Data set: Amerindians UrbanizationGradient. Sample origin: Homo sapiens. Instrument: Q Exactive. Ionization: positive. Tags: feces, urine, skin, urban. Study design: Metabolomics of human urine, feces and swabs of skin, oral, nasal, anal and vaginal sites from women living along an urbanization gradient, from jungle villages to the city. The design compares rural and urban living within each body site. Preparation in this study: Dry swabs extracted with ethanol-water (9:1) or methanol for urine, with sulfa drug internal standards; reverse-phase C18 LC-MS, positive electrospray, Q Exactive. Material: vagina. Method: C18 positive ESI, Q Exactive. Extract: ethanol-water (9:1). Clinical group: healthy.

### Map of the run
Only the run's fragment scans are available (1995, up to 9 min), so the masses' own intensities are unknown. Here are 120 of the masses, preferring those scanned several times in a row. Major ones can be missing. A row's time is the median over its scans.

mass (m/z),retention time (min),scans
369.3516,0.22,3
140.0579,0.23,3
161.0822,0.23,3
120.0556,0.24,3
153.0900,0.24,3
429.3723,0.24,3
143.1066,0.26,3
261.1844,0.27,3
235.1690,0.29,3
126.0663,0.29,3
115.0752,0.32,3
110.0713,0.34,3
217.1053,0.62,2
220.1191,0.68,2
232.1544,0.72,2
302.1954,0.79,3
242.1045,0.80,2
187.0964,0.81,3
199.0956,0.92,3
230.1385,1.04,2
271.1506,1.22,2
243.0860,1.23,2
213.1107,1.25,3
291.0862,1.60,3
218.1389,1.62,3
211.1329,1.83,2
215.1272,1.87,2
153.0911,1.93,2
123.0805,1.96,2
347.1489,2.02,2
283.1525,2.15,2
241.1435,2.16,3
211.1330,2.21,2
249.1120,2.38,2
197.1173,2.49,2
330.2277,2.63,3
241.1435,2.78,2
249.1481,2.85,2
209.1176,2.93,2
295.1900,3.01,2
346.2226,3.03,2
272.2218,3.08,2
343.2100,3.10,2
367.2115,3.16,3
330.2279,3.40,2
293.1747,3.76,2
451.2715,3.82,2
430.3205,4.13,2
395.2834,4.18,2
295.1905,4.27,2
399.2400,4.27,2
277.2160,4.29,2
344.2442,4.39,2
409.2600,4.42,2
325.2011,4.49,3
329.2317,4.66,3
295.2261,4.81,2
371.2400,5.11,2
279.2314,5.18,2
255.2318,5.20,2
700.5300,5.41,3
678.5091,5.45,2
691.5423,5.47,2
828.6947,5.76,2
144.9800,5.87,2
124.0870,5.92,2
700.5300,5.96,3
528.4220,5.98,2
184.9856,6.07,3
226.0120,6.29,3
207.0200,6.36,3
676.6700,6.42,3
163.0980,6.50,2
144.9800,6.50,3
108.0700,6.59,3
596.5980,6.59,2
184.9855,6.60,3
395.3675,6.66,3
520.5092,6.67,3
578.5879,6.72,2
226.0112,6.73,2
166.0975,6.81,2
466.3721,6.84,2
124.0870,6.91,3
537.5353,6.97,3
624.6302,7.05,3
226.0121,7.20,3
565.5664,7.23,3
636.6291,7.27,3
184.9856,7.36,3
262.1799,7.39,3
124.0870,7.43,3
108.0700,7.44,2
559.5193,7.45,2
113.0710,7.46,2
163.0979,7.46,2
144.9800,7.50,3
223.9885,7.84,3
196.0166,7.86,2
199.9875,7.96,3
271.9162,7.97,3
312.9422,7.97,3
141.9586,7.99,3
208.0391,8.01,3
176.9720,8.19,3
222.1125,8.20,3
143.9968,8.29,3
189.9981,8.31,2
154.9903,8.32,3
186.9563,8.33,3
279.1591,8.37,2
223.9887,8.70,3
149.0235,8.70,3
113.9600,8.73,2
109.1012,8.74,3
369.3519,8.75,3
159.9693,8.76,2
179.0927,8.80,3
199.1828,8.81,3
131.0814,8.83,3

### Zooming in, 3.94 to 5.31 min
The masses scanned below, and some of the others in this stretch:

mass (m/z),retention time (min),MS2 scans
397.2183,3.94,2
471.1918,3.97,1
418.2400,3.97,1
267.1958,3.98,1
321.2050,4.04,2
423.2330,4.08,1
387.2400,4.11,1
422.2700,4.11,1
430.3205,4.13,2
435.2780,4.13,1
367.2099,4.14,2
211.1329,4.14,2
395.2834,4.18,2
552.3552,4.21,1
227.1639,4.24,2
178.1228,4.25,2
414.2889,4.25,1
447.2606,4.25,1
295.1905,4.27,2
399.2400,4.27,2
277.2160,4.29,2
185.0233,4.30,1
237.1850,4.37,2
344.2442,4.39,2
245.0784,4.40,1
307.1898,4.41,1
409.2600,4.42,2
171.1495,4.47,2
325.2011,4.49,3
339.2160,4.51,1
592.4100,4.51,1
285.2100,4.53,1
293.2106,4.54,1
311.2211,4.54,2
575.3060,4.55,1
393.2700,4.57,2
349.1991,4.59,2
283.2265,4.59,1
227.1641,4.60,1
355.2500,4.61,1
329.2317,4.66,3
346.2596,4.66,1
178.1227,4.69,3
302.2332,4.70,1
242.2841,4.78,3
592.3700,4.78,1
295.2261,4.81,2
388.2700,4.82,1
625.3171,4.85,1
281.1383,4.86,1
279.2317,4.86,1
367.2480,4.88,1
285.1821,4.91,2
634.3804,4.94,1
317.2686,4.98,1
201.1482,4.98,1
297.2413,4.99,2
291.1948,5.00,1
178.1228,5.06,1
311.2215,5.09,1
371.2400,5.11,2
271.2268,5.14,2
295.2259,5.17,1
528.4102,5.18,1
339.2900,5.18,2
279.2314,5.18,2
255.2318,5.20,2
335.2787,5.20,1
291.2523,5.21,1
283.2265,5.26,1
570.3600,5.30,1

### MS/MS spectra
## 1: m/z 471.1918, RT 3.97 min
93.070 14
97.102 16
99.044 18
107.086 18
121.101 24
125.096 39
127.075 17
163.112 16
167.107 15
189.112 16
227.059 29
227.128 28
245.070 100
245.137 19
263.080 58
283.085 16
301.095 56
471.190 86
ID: Low-mass fragments fit 107.086 C8H11+, 97.102 C7H13+, 93.070 C7H9+. Formula: undetermined. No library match.

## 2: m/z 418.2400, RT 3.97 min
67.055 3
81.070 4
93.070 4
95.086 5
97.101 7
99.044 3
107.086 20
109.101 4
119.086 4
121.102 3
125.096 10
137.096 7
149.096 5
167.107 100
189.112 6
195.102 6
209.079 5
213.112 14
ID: Low-mass fragments fit 107.086 C8H11+, 97.101 C7H13+, 95.086 C7H11+. Formula: undetermined. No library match.

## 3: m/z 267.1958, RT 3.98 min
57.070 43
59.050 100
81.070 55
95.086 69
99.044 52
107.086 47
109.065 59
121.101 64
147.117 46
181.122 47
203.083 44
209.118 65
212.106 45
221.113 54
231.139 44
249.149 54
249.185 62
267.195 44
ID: Ion C16H27O3+, likely [M+H]+ of C16H26O3; structure open. Confidence 0.81.
Annotated peaks:
  267.195 = precursor
  249.185 = C16H25O2+ loss of H2O
  209.118 = C12H17O3+ loss of C4H10
  181.122 = C11H17O2+ loss of C5H10O
  147.117 = C11H15+
  109.065 = C7H9O+
  107.086 = C8H11+
  99.044 = C5H7O2+
  95.086 = C7H11+
  81.070 = C6H9+
  59.050 = C3H7O+
  57.070 = C4H9+

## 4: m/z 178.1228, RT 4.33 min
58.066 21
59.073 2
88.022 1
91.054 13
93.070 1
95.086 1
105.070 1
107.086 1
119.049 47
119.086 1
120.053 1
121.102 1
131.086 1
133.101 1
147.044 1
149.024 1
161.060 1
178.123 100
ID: Ion formula C11H16NO+; adduct and structure open. Confidence 1.00. Class: Benzene and substituted derivatives.
Annotated peaks:
  178.123 = precursor
  119.049 = C8H7O+ loss of C3H9N
  91.054 = C7H7+ loss of C4H9NO
  58.066 = C3H8N+
Ranked candidates for C11H16NO [M]+:
  (3-formylphenyl)methyl-trimethylazanium, C[N+](C)(C)Cc1cccc(C=O)c1: 0.31
  (2-formylphenyl)methyl-trimethylazanium, C[N+](C)(C)Cc1ccccc1C=O: 0.27
  trimethyl(phenacyl)azanium, C[N+](C)(C)CC(=O)c1ccccc1: 0.16
  (4-formylphenyl)methyl-trimethylazanium, C[N+](C)(C)Cc1ccc(C=O)cc1: 0.04
  not listed: 0.22

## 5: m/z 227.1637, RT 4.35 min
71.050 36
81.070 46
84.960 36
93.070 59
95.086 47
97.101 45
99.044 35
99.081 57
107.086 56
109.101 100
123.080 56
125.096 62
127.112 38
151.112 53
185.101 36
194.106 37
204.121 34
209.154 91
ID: Ion formula C13H23O3+; adduct and structure open. Confidence 1.00.
Annotated peaks:
  209.154 = C13H21O2+ loss of H2O
  151.112 = C10H15O+ loss of C3H8O2
  127.112 = C8H15O+
  109.101 = C8H13+
  107.086 = C8H11+
  99.081 = C6H11O+
  99.044 = C5H7O2+
  97.101 = C7H13+
  95.086 = C7H11+
  93.070 = C7H9+
  81.070 = C6H9+
  71.050 = C4H7O+

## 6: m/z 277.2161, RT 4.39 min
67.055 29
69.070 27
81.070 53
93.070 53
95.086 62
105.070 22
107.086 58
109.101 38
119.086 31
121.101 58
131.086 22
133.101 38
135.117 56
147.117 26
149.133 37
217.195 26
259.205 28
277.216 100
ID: Ion formula C18H29O2+; adduct and structure open. Confidence 1.00.
Annotated peaks:
  277.216 = precursor
  259.205 = C18H27O+ loss of H2O
  217.195 = C16H25+ loss of C2H4O2
  149.133 = C11H17+
  147.117 = C11H15+
  135.117 = C10H15+
  131.086 = C10H11+
  119.086 = C9H11+
  109.101 = C8H13+
  107.086 = C8H11+
  105.070 = C8H9+
  95.086 = C7H11+
  93.070 = C7H9+
  81.070 = C6H9+
  69.070 = C5H9+
  67.055 = C5H7+

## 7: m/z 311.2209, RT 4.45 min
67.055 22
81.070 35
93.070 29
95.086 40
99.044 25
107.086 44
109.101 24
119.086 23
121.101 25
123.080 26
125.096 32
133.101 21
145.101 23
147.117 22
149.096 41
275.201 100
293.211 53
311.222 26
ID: Ion formula C18H31O4+; adduct and structure open. Confidence 1.00. Class: Fatty Acyls.
Annotated peaks:
  311.222 = precursor
  293.211 = C18H29O3+ loss of H2O
  275.201 = C18H27O2+ loss of 2 H2O
  149.096 = C10H13O+
  147.117 = C11H15+
  145.101 = C11H13+
  119.086 = C9H11+
  109.101 = C8H13+
  107.086 = C8H11+
  99.044 = C5H7O2+
  95.086 = C7H11+
  93.070 = C7H9+
  81.070 = C6H9+
  67.055 = C5H7+

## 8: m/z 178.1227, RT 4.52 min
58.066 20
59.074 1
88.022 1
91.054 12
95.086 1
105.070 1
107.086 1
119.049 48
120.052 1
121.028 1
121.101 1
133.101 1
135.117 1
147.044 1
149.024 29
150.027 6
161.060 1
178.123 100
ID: Ion C11H16NO+, likely [M]+ of C11H16NO; structure open. Confidence 0.90.
Annotated peaks:
  178.123 = precursor
  119.049 = C8H7O+ loss of C3H9N
  91.054 = C7H7+ loss of C4H9NO
  58.066 = C3H8N+

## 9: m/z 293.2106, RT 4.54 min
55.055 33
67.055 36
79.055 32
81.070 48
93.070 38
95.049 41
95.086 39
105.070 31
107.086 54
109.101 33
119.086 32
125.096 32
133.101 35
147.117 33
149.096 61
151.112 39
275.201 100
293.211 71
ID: Ion formula C18H29O3+; adduct and structure open. Confidence 1.00. Class: Fatty Acyls.
Annotated peaks:
  293.211 = precursor
  275.201 = C18H27O2+ loss of H2O
  151.112 = C10H15O+
  149.096 = C10H13O+
  147.117 = C11H15+
  119.086 = C9H11+
  109.101 = C8H13+
  107.086 = C8H11+
  105.070 = C8H9+
  95.086 = C7H11+
  95.049 = C6H7O+
  93.070 = C7H9+
  81.070 = C6H9+
  79.055 = C6H7+
  67.055 = C5H7+
  55.055 = C4H7+

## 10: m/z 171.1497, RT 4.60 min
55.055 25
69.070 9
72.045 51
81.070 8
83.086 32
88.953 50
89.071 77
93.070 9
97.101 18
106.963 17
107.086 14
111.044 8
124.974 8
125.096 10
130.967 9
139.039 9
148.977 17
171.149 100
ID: Ion formula C9H19N2O+; adduct and structure open. Confidence 0.96.
Annotated peaks:
  171.149 = precursor
  107.086 = C8H11+
  97.101 = C7H13+ loss of C2H6N2O
  93.070 = C7H9+
  89.071 = C3H9N2O+ loss of C6H10
  83.086 = C6H11+ loss of C3H8N2O
  81.070 = C6H9+ loss of C3H10N2O
  72.045 = C3H6NO+ loss of C6H13N
  69.070 = C5H9+
  55.055 = C4H7+
Ranked candidates for C9H18N2O [M+H]+:
  3-Cyclohexyl-1,1-dimethylurea, CN(C)C(=O)NC1CCCCC1: 0.36
  not listed: 0.64

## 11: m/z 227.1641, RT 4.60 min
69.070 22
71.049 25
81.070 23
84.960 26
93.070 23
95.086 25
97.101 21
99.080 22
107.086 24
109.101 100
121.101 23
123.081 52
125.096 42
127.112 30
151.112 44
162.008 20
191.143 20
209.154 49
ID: Ion formula C13H23O3+; adduct and structure open. Confidence 1.00.
Annotated peaks:
  209.154 = C13H21O2+ loss of H2O
  191.143 = C13H19O+ loss of 2 H2O
  151.112 = C10H15O+ loss of C3H8O2
  127.112 = C8H15O+
  109.101 = C8H13+
  107.086 = C8H11+
  99.080 = C6H11O+
  97.101 = C7H13+
  95.086 = C7H11+
  93.070 = C7H9+
  81.070 = C6H9+
  71.049 = C4H7O+
  69.070 = C5H9+

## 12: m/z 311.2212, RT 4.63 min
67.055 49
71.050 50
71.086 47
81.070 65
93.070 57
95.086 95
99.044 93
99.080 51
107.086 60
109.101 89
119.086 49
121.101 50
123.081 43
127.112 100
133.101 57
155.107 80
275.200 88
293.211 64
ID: Ion formula C18H31O4+; adduct and structure open. Confidence 1.00.
Annotated peaks:
  293.211 = C18H29O3+ loss of H2O
  275.200 = C18H27O2+ loss of 2 H2O
  155.107 = C9H15O2+
  127.112 = C8H15O+
  119.086 = C9H11+
  109.101 = C8H13+
  107.086 = C8H11+
  99.080 = C6H11O+
  99.044 = C5H7O2+
  95.086 = C7H11+
  93.070 = C7H9+
  81.070 = C6H9+
  71.086 = C5H11+
  71.050 = C4H7O+
  67.055 = C5H7+

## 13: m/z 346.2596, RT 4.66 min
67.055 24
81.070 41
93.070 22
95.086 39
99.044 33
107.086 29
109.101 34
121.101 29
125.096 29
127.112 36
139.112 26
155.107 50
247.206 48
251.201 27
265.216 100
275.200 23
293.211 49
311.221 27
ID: Ion C18H36NO5+, likely [M+NH4]+ of C18H32O5; structure open. Confidence 0.91.
Annotated peaks:
  311.221 = C18H31O4+ loss of H2O + NH3
  293.211 = C18H29O3+ loss of 2 H2O + NH3
  275.200 = C18H27O2+
  265.216 = C17H29O2+
  251.201 = C16H27O2+
  247.206 = C17H27O+
  155.107 = C9H15O2+
  139.112 = C9H15O+
  127.112 = C8H15O+
  109.101 = C8H13+
  107.086 = C8H11+
  99.044 = C5H7O2+
  95.086 = C7H11+
  93.070 = C7H9+
  81.070 = C6H9+
  67.055 = C5H7+

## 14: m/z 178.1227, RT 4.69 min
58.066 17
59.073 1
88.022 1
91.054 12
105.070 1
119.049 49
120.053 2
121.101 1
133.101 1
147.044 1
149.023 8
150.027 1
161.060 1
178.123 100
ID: Ion formula C11H16NO+; adduct and structure open. Confidence 1.00. Class: Benzene and substituted derivatives.
Annotated peaks:
  178.123 = precursor
  119.049 = C8H7O+ loss of C3H9N
  91.054 = C7H7+ loss of C4H9NO
  58.066 = C3H8N+
Ranked candidates for C11H16NO [M]+:
  (3-formylphenyl)methyl-trimethylazanium, C[N+](C)(C)Cc1cccc(C=O)c1: 0.31
  (2-formylphenyl)methyl-trimethylazanium, C[N+](C)(C)Cc1ccccc1C=O: 0.27
  trimethyl(phenacyl)azanium, C[N+](C)(C)CC(=O)c1ccccc1: 0.16
  (4-formylphenyl)methyl-trimethylazanium, C[N+](C)(C)Cc1ccc(C=O)cc1: 0.04
  not listed: 0.22

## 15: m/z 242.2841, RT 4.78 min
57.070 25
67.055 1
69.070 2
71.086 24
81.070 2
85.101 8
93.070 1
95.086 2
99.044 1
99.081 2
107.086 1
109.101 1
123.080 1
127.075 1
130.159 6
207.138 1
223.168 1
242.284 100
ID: Ion formula C16H36N+; adduct and structure open. Confidence 1.00. Class: Organonitrogen compounds.
Annotated peaks:
  242.284 = precursor
  130.159 = C8H20N+
  85.101 = C6H13+
  71.086 = C5H11+
  69.070 = C5H9+
  57.070 = C4H9+

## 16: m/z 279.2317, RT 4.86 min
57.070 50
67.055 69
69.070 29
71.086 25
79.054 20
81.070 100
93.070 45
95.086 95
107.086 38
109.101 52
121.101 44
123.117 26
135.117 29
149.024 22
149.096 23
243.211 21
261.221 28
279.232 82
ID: Ion formula C18H31O2+; adduct and structure open. Confidence 1.00. Class: Fatty Acyls.
Annotated peaks:
  279.232 = precursor
  261.221 = C18H29O+ loss of H2O
  243.211 = C18H27+ loss of 2 H2O
  149.096 = C10H13O+
  135.117 = C10H15+
  123.117 = C9H15+
  109.101 = C8H13+
  107.086 = C8H11+
  95.086 = C7H11+
  93.070 = C7H9+
  81.070 = C6H9+
  79.054 = C6H7+
  71.086 = C5H11+
  69.070 = C5H9+
  67.055 = C5H7+
  57.070 = C4H9+

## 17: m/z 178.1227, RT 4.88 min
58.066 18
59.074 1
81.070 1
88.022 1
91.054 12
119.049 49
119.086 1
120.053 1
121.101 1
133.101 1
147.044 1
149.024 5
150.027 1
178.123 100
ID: Ion formula C11H16NO+; adduct and structure open. Confidence 1.00. Class: Benzene and substituted derivatives.
Annotated peaks:
  178.123 = precursor
  119.049 = C8H7O+ loss of C3H9N
  91.054 = C7H7+ loss of C4H9NO
  58.066 = C3H8N+
Ranked candidates for C11H16NO [M]+:
  (3-formylphenyl)methyl-trimethylazanium, C[N+](C)(C)Cc1cccc(C=O)c1: 0.31
  (2-formylphenyl)methyl-trimethylazanium, C[N+](C)(C)Cc1ccccc1C=O: 0.27
  trimethyl(phenacyl)azanium, C[N+](C)(C)CC(=O)c1ccccc1: 0.16
  (4-formylphenyl)methyl-trimethylazanium, C[N+](C)(C)Cc1ccc(C=O)cc1: 0.04
  not listed: 0.22

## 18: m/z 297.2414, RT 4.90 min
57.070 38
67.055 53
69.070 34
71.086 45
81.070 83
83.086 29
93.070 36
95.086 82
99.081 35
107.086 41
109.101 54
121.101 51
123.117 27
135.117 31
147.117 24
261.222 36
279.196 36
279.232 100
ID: Ion formula C18H33O3+; adduct and structure open. Confidence 1.00.
Annotated peaks:
  279.232 = C18H31O2+ loss of H2O
  261.222 = C18H29O+ loss of 2 H2O
  147.117 = C11H15+
  135.117 = C10H15+
  123.117 = C9H15+
  109.101 = C8H13+
  107.086 = C8H11+
  99.081 = C6H11O+
  95.086 = C7H11+
  93.070 = C7H9+
  83.086 = C6H11+
  81.070 = C6H9+
  71.086 = C5H11+
  69.070 = C5H9+
  67.055 = C5H7+
  57.070 = C4H9+

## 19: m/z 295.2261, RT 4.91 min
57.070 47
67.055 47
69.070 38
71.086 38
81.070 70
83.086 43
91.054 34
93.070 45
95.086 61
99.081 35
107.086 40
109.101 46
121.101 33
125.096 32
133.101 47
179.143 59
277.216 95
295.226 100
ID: Ion formula C18H31O3+; adduct and structure open. Confidence 0.99. Class: Fatty Acyls.
Annotated peaks:
  295.226 = precursor
  277.216 = C18H29O2+ loss of H2O
  179.143 = C12H19O+
  109.101 = C8H13+
  107.086 = C8H11+
  99.081 = C6H11O+
  95.086 = C7H11+
  93.070 = C7H9+
  91.054 = C7H7+
  83.086 = C6H11+
  81.070 = C6H9+
  71.086 = C5H11+
  69.070 = C5H9+
  67.055 = C5H7+
  57.070 = C4H9+

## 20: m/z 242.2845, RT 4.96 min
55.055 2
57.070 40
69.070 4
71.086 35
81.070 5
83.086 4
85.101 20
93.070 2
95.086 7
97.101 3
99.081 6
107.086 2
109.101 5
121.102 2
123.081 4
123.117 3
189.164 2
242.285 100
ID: Ion formula C16H36N+; adduct and structure open. Confidence 1.00. Class: Organonitrogen compounds.
Annotated peaks:
  242.285 = precursor
  97.101 = C7H13+
  85.101 = C6H13+
  83.086 = C6H11+
  71.086 = C5H11+
  69.070 = C5H9+
  57.070 = C4H9+
  55.055 = C4H7+

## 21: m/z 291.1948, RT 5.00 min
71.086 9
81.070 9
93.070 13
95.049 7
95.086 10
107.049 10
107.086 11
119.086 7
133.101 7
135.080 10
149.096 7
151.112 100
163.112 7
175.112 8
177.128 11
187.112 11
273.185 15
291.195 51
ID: Ion formula C18H27O3+; adduct and structure open. Confidence 1.00.
Annotated peaks:
  291.195 = precursor
  273.185 = C18H25O2+ loss of H2O
  187.112 = C13H15O+
  177.128 = C12H17O+
  175.112 = C12H15O+
  163.112 = C11H15O+
  151.112 = C10H15O+
  149.096 = C10H13O+
  135.080 = C9H11O+
  119.086 = C9H11+
  107.086 = C8H11+
  107.049 = C7H7O+
  95.086 = C7H11+
  95.049 = C6H7O+
  93.070 = C7H9+
  81.070 = C6H9+
  71.086 = C5H11+

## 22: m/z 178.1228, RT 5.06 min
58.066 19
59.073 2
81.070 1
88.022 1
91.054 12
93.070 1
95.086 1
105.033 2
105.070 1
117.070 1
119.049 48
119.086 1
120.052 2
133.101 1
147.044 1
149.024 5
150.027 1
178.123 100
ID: Ion formula C11H16NO+; adduct and structure open. Confidence 1.00.
Annotated peaks:
  178.123 = precursor
  119.049 = C8H7O+ loss of C3H9N
  105.033 = C7H5O+ loss of C4H11N
  91.054 = C7H7+ loss of C4H9NO
  58.066 = C3H8N+
Ranked candidates for C11H16NO [M]+:
  (3-formylphenyl)methyl-trimethylazanium, C[N+](C)(C)Cc1cccc(C=O)c1: 0.30
  (2-formylphenyl)methyl-trimethylazanium, C[N+](C)(C)Cc1ccccc1C=O: 0.27
  trimethyl(phenacyl)azanium, C[N+](C)(C)CC(=O)c1ccccc1: 0.16
  (4-formylphenyl)methyl-trimethylazanium, C[N+](C)(C)Cc1ccc(C=O)cc1: 0.04
  not listed: 0.23

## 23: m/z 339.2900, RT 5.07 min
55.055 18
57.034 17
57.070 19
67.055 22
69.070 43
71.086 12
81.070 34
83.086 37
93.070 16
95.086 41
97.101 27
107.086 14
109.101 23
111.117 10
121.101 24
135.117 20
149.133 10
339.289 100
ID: Ion formula C21H39O3+; adduct and structure open. Confidence 1.00. Class: Glycerolipids. Possibly formed in the source.
Annotated peaks:
  339.289 = precursor
  149.133 = C11H17+
  135.117 = C10H15+
  111.117 = C8H15+
  109.101 = C8H13+
  107.086 = C8H11+
  97.101 = C7H13+
  95.086 = C7H11+
  93.070 = C7H9+
  83.086 = C6H11+
  81.070 = C6H9+
  71.086 = C5H11+
  69.070 = C5H9+
  67.055 = C5H7+
  57.070 = C4H9+
  57.034 = C3H5O+
  55.055 = C4H7+

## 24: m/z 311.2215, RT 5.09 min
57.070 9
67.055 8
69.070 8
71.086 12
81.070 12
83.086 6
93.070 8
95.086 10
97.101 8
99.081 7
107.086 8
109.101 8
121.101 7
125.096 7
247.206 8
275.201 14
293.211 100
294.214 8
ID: Ion formula C18H31O4+; adduct and structure open. Confidence 1.00.
Annotated peaks:
  293.211 = C18H29O3+ loss of H2O
  275.201 = C18H27O2+ loss of 2 H2O
  247.206 = C17H27O+ loss of CH2O2 + H2O
  109.101 = C8H13+
  107.086 = C8H11+
  99.081 = C6H11O+
  97.101 = C7H13+
  95.086 = C7H11+
  93.070 = C7H9+
  83.086 = C6H11+
  81.070 = C6H9+
  71.086 = C5H11+
  69.070 = C5H9+
  67.055 = C5H7+
  57.070 = C4H9+

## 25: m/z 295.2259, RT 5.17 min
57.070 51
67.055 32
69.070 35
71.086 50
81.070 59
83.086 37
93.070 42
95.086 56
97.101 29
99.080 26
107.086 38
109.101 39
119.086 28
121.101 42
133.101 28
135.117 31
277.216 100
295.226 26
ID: Ion formula C18H31O3+; adduct and structure open. Confidence 1.00.
Annotated peaks:
  295.226 = precursor
  277.216 = C18H29O2+ loss of H2O
  135.117 = C10H15+
  119.086 = C9H11+
  109.101 = C8H13+
  107.086 = C8H11+
  99.080 = C6H11O+
  97.101 = C7H13+
  95.086 = C7H11+
  93.070 = C7H9+
  83.086 = C6H11+
  81.070 = C6H9+
  71.086 = C5H11+
  69.070 = C5H9+
  67.055 = C5H7+
  57.070 = C4H9+

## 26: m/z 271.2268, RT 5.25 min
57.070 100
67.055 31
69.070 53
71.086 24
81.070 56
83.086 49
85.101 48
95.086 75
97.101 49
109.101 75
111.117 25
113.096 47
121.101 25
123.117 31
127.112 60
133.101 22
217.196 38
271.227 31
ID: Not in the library, but it fragments like FA 18:2;O offset by -26.0157 = -C2H2. That gives C16H30O3 ([M+H]+). Probably C2H2 fewer; the site is not known. The formula is firmer than the structure.
Annotated peaks:
  271.227 = precursor
  217.196 = C16H25+ loss of 3 H2O
  127.112 = C8H15O+
  123.117 = C9H15+
  113.096 = C7H13O+
  111.117 = C8H15+
  109.101 = C8H13+
  97.101 = C7H13+
  95.086 = C7H11+
  85.101 = C6H13+
  83.086 = C6H11+
  81.070 = C6H9+
  71.086 = C5H11+
  69.070 = C5H9+
  67.055 = C5H7+
  57.070 = C4H9+

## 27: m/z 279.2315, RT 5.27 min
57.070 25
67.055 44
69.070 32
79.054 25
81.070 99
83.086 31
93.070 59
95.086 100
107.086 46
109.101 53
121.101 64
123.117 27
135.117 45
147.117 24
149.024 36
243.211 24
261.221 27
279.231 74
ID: Ion formula C18H31O2+; adduct and structure open. Confidence 1.00. Class: Fatty Acyls. Possibly formed in the source.
Annotated peaks:
  279.231 = precursor
  261.221 = C18H29O+ loss of H2O
  243.211 = C18H27+ loss of 2 H2O
  147.117 = C11H15+
  135.117 = C10H15+
  123.117 = C9H15+
  109.101 = C8H13+
  107.086 = C8H11+
  95.086 = C7H11+
  93.070 = C7H9+
  83.086 = C6H11+
  81.070 = C6H9+
  79.054 = C6H7+
  69.070 = C5H9+
  67.055 = C5H7+
  57.070 = C4H9+

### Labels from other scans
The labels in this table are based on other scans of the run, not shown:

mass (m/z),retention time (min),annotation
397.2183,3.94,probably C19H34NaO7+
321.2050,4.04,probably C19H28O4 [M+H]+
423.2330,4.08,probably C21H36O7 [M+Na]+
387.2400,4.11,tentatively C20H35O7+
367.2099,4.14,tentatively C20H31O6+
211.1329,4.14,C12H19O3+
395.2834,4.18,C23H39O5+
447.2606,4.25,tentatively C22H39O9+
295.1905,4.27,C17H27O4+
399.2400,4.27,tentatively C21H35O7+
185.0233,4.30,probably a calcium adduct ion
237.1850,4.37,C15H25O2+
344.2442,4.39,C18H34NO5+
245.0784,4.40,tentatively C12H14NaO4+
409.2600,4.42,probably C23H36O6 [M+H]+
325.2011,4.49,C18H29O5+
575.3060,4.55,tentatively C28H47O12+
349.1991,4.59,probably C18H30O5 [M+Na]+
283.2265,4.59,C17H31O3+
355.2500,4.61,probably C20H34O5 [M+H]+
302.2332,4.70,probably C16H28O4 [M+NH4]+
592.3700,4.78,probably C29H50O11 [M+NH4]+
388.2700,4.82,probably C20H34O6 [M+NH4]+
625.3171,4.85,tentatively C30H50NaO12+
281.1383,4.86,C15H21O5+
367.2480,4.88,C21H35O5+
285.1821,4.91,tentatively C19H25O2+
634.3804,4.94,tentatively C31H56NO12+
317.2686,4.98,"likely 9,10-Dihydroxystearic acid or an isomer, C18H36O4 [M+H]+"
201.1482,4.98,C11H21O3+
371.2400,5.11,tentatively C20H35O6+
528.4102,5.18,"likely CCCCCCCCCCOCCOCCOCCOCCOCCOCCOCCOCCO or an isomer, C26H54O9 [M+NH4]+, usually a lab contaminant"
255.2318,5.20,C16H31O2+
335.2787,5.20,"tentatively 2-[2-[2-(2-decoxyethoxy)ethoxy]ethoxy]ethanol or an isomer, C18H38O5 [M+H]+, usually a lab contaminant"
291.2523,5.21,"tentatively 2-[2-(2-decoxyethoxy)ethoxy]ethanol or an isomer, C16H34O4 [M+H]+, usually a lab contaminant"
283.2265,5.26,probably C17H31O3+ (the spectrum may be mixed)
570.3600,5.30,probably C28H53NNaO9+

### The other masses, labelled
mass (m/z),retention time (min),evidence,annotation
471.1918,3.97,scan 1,unknown
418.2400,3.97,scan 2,unknown
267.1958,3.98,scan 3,probably C16H26O3 [M+H]+
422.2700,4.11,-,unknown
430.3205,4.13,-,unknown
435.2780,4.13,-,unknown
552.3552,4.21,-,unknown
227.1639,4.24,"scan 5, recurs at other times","C13H23O3+ (perhaps background, or a peak's tail)"
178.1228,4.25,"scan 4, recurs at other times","C11H16NO+ (perhaps background, or a peak's tail)"
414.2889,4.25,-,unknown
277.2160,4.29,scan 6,C18H29O2+
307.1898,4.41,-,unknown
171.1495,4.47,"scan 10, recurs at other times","C9H19N2O+ (perhaps background, or a peak's tail)"
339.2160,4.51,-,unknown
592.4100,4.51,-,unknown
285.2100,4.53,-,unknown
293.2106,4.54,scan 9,C18H29O3+
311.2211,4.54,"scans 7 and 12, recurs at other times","C18H31O4+ (perhaps background, or a peak's tail)"
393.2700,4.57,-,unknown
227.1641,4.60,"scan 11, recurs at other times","C13H23O3+ (perhaps background, or a peak's tail)"
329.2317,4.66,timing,probably [M+H]+ of the molecule that gives 346.2596 (C18H32O5)
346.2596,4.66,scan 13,probably C18H32O5 [M+NH4]+
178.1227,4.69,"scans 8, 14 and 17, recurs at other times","probably C11H16NO [M]+ (perhaps background, or a peak's tail)"
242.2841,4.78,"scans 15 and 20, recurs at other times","C16H36N+ (perhaps background, or a peak's tail)"
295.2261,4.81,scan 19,C18H31O3+
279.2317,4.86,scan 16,C18H31O2+
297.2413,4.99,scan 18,C18H33O3+
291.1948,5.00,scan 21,C18H27O3+
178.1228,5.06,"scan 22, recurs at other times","C11H16NO+ (perhaps background, or a peak's tail)"
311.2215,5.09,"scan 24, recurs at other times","C18H31O4+ (perhaps background, or a peak's tail)"
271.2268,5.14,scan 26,probably C16H30O3 [M+H]+
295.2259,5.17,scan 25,C18H31O3+
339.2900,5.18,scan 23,C21H39O3+
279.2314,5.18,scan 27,C18H31O2+

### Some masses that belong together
- At 4.66 min, 2 masses probably come from one molecule, C18H32O5: 346.2596 [M+NH4]+ and 329.2317 [M+H]+.